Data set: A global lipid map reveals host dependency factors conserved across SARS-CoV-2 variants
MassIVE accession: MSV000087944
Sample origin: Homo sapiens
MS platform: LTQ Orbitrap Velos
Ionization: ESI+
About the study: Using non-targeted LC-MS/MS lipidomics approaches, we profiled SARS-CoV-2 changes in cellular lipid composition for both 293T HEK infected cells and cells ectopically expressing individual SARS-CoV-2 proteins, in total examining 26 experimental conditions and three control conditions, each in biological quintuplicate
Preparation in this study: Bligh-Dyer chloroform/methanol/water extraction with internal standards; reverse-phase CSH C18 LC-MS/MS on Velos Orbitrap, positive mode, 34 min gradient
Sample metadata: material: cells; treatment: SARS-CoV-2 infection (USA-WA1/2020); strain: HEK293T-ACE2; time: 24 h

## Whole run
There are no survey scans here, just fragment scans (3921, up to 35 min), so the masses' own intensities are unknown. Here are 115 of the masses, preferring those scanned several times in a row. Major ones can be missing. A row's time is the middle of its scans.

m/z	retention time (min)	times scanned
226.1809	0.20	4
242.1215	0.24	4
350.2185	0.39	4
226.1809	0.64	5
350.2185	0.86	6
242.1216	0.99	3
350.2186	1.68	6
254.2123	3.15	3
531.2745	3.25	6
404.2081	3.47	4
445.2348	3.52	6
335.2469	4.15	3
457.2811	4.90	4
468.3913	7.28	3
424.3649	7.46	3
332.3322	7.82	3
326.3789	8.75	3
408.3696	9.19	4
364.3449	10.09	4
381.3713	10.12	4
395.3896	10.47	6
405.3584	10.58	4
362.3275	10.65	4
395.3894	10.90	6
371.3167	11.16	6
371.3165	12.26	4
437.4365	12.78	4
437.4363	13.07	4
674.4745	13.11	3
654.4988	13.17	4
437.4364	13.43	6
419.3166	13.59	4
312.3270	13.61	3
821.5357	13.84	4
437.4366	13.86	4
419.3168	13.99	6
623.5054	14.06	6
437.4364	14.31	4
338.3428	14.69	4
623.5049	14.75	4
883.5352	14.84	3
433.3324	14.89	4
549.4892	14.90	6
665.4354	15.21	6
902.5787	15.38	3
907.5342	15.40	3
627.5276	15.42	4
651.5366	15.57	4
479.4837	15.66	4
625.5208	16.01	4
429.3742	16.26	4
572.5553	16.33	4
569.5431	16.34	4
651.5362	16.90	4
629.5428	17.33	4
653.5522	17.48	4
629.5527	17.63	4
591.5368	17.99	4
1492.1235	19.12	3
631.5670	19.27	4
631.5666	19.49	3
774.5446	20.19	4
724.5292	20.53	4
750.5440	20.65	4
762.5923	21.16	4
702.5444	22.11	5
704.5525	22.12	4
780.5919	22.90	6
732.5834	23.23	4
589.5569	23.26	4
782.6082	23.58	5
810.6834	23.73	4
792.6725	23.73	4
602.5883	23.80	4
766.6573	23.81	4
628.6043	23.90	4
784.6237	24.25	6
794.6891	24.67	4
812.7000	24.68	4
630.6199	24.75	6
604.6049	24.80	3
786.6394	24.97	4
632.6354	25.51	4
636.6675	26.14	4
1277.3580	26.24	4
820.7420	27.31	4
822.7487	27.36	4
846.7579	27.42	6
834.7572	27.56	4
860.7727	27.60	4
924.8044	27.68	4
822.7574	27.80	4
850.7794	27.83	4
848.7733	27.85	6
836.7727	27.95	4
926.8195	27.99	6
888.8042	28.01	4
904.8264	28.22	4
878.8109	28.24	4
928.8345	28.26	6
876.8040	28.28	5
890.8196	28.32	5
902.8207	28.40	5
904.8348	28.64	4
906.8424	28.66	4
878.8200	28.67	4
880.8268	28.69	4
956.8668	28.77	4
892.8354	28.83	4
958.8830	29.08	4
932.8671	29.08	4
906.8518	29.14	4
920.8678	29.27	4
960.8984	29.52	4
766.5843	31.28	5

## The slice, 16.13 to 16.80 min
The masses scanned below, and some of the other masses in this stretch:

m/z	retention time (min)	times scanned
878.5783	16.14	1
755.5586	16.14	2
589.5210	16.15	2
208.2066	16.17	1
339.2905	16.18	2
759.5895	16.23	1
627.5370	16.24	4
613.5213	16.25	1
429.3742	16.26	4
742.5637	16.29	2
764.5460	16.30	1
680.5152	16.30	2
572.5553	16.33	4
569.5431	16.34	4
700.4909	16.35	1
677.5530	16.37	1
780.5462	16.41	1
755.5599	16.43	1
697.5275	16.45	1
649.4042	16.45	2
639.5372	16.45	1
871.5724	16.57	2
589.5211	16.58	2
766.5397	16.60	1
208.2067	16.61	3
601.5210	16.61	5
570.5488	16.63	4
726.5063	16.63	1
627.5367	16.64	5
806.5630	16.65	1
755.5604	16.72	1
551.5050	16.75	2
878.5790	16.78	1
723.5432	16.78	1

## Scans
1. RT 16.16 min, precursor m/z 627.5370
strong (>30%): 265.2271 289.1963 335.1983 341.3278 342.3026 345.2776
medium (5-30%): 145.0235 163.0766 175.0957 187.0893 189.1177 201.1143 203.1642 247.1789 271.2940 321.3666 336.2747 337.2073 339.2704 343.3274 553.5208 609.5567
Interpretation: Tentative composition C41H71O4+. Some main peaks are unassigned, so the spectrum may be mixed.

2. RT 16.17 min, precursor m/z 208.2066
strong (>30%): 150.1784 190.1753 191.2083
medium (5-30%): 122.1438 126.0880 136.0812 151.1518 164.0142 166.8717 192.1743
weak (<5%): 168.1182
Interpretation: Tentative composition C14H26N+. Some main peaks are unassigned, so the spectrum may be mixed.

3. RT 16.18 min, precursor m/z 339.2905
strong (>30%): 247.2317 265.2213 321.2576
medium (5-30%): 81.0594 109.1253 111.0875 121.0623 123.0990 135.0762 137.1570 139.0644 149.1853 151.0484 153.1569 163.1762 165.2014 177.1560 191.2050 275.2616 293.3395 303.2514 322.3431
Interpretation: The ion is C21H39O3+. This scan alone may not settle the call. Some main peaks are unassigned, so the spectrum may be mixed.

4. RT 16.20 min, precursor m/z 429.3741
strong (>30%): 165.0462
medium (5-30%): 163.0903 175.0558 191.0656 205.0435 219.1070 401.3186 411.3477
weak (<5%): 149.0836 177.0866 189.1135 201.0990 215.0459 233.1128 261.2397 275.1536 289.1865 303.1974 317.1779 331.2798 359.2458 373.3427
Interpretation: The ion is C29H49O2+. This scan alone may not settle the call. Some main peaks are unassigned, so the spectrum may be mixed.

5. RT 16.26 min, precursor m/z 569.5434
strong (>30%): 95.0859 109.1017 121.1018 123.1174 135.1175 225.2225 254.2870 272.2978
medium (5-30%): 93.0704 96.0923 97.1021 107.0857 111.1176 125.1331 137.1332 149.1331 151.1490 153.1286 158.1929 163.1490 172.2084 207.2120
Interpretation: By mass alone: 135.1175 C10H15+, 123.1174 C9H15+, 121.1018 C9H13+, 109.1017 C8H13+, 95.0859 C7H11+.

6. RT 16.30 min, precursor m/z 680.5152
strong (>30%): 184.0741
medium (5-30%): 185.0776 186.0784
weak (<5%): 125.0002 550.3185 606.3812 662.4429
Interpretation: Tentative composition C36H73NO8P+. The selected precursor is its M+2 isotope peak.

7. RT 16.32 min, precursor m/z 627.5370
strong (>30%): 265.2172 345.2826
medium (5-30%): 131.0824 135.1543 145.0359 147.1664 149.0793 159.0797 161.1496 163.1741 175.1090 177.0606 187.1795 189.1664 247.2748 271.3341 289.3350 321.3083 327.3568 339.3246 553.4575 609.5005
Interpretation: The ion is C41H71O4+. This scan alone may not settle the call. Some main peaks are unassigned, so the spectrum may be mixed.

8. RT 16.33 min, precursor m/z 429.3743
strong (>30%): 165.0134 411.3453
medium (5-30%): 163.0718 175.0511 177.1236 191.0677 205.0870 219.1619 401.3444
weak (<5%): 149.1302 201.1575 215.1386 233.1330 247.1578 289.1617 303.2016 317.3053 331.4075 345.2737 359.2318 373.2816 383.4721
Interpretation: Mass differences fit C2H4 to 401.3444. The ion is C29H49O2+. This scan alone may not settle the call. Some main peaks are unassigned, so the spectrum may be mixed.

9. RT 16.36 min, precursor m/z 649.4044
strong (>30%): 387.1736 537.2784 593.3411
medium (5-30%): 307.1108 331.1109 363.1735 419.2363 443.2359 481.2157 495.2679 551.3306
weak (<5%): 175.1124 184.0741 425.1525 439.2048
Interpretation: Mass differences fit C4H8 to 593.3411. Ranked ion formulas (unconfirmed): C40H58O5P+ 0.14.

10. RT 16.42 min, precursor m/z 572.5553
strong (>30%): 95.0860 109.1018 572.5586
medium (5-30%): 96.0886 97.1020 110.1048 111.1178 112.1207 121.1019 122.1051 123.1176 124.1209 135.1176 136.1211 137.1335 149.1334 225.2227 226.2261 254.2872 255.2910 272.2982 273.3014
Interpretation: By mass alone: 135.1176 C10H15+, 123.1176 C9H15+, 121.1019 C9H13+, 109.1018 C8H13+, 95.0860 C7H11+.

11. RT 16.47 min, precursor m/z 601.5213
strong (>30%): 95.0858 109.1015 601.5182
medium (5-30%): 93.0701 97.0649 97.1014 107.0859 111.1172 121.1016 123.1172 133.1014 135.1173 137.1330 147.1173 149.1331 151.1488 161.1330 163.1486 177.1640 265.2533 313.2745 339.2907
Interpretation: Assigned product ions: 109.1015 C8H13+, 95.0858 C7H11+. Ion C39H69O4+, likely [M+H-H2O]+ of C39H70O5; structure open.

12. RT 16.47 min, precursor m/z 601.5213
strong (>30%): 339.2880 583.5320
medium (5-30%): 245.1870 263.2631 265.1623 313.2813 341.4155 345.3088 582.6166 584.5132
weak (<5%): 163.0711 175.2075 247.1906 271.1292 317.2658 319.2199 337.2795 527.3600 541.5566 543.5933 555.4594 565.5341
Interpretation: Tentative composition C39H69O4+.

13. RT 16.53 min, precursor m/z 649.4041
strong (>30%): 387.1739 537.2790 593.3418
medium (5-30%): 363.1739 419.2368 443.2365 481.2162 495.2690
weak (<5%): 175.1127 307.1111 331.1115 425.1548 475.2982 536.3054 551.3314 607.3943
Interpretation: Mass differences fit C4H8 to 593.3418. Ranked ion formulas (unconfirmed): C40H58O5P+ 0.29; C30H57N4O11+ 0.11.

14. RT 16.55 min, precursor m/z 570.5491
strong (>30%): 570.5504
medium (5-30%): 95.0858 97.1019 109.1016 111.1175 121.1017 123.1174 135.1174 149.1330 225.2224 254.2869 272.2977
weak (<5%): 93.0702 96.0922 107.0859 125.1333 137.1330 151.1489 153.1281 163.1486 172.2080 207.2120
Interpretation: Tentative composition C35H72NO4+. This scan alone may not settle the call.

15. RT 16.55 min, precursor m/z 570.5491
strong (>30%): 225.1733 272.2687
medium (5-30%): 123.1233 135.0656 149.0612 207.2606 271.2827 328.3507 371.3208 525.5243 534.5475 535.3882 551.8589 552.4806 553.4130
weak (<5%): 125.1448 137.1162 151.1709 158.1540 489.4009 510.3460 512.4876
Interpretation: Tentative composition C35H72NO4+. This scan alone may not settle the call.

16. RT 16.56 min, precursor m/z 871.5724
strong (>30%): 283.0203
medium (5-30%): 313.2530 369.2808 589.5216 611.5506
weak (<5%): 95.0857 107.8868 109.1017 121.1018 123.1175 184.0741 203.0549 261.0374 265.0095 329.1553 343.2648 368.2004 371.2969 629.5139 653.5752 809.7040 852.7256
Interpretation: Assigned product ions: 611.5506 C36H77NaO3P+, 589.5216 C38H69O4+, 313.2530 C22H33O+, 283.0203 C6H13NaO9P+. Tentatively the lipid PI O-36:2 (C45H85O12P, [M+Na]+).

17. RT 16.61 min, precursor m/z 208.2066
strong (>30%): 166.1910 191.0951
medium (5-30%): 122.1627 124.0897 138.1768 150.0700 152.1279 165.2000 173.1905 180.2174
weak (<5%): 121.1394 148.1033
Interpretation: Tentative composition C14H26N+. Some main peaks are unassigned, so the spectrum may be mixed.

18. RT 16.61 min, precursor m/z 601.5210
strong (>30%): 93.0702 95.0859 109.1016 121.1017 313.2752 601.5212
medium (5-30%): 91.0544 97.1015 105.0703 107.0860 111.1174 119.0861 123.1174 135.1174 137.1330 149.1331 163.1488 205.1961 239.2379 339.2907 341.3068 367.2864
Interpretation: Fragments: 313.2752 C19H37O3+, 95.0859 C7H11+. Tentative composition C39H69O4+.

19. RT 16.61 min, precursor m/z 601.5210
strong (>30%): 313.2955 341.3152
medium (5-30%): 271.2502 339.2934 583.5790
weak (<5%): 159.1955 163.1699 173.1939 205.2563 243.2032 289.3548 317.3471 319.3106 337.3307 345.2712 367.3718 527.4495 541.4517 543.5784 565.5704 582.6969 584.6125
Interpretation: Tentative composition C39H69O4+. This scan alone may not settle the call. Some main peaks are unassigned, so the spectrum may be mixed.

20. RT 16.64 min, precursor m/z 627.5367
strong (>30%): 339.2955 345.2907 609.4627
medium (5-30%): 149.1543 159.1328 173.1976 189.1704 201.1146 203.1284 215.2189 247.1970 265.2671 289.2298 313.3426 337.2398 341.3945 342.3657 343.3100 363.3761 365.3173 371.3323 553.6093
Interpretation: The ion is C41H71O4+. This scan alone may not settle the call. Some main peaks are unassigned, so the spectrum may be mixed.

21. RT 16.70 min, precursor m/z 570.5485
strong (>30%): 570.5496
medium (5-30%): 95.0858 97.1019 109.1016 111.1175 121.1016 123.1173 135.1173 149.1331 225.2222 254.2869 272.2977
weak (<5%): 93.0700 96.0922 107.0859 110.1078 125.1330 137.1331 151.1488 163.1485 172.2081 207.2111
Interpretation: Tentative composition C35H72NO4+. This scan alone may not settle the call.

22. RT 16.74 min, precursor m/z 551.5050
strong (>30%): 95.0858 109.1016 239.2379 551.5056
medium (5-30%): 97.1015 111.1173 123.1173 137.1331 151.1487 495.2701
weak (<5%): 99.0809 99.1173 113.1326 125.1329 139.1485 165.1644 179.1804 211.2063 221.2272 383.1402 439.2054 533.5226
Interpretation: Assigned product ions: 239.2379 C16H31O+, 137.1331 C10H17+, 123.1173 C9H15+, 109.1016 C8H13+, 97.1015 C7H13+, 95.0858 C7H11+. The ion is C35H67O4+. Class: Glycerolipids.

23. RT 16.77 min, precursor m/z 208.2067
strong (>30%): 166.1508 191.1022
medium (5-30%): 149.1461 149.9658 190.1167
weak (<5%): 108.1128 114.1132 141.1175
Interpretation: Tentative composition C14H26N+. Some main peaks are unassigned, so the spectrum may be mixed.

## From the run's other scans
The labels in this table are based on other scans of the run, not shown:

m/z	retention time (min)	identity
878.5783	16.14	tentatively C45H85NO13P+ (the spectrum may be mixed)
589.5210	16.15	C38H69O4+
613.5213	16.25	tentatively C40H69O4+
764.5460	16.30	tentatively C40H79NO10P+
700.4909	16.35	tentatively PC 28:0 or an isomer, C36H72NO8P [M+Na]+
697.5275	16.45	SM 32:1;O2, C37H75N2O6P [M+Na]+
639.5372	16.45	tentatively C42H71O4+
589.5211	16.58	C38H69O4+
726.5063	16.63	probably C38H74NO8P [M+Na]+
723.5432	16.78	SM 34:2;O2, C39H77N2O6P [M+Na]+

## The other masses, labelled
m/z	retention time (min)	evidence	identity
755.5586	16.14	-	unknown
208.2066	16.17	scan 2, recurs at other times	tentatively C14H26N+ (the spectrum may be mixed) (perhaps background, or a peak's tail)
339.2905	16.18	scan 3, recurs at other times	probably C21H39O3+ (the spectrum may be mixed) (perhaps background, or a peak's tail)
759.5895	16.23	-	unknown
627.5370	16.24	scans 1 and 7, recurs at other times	tentatively C41H71O4+ (the spectrum may be mixed) (perhaps background, or a peak's tail)
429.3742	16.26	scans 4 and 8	probably C29H49O2+ (the spectrum may be mixed)
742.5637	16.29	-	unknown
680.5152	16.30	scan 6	perhaps an isotope peak of C36H73NO8P+
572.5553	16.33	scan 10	unknown
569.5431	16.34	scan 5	unknown
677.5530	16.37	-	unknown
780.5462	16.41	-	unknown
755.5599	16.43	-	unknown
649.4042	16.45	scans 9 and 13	unknown
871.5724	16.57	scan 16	tentatively PI O-36:2, C45H85O12P [M+Na]+
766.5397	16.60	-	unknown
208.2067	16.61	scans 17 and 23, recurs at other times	tentatively C14H26N+ (the spectrum may be mixed) (perhaps background, or a peak's tail)
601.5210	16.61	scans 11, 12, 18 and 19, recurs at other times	probably C39H70O5 [M+H-H2O]+ (perhaps background, or a peak's tail)
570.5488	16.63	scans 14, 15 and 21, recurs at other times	tentatively C35H72NO4+ (perhaps background, or a peak's tail)
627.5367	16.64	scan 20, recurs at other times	probably C41H71O4+ (the spectrum may be mixed) (perhaps background, or a peak's tail)
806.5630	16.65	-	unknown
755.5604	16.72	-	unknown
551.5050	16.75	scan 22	C35H67O4+
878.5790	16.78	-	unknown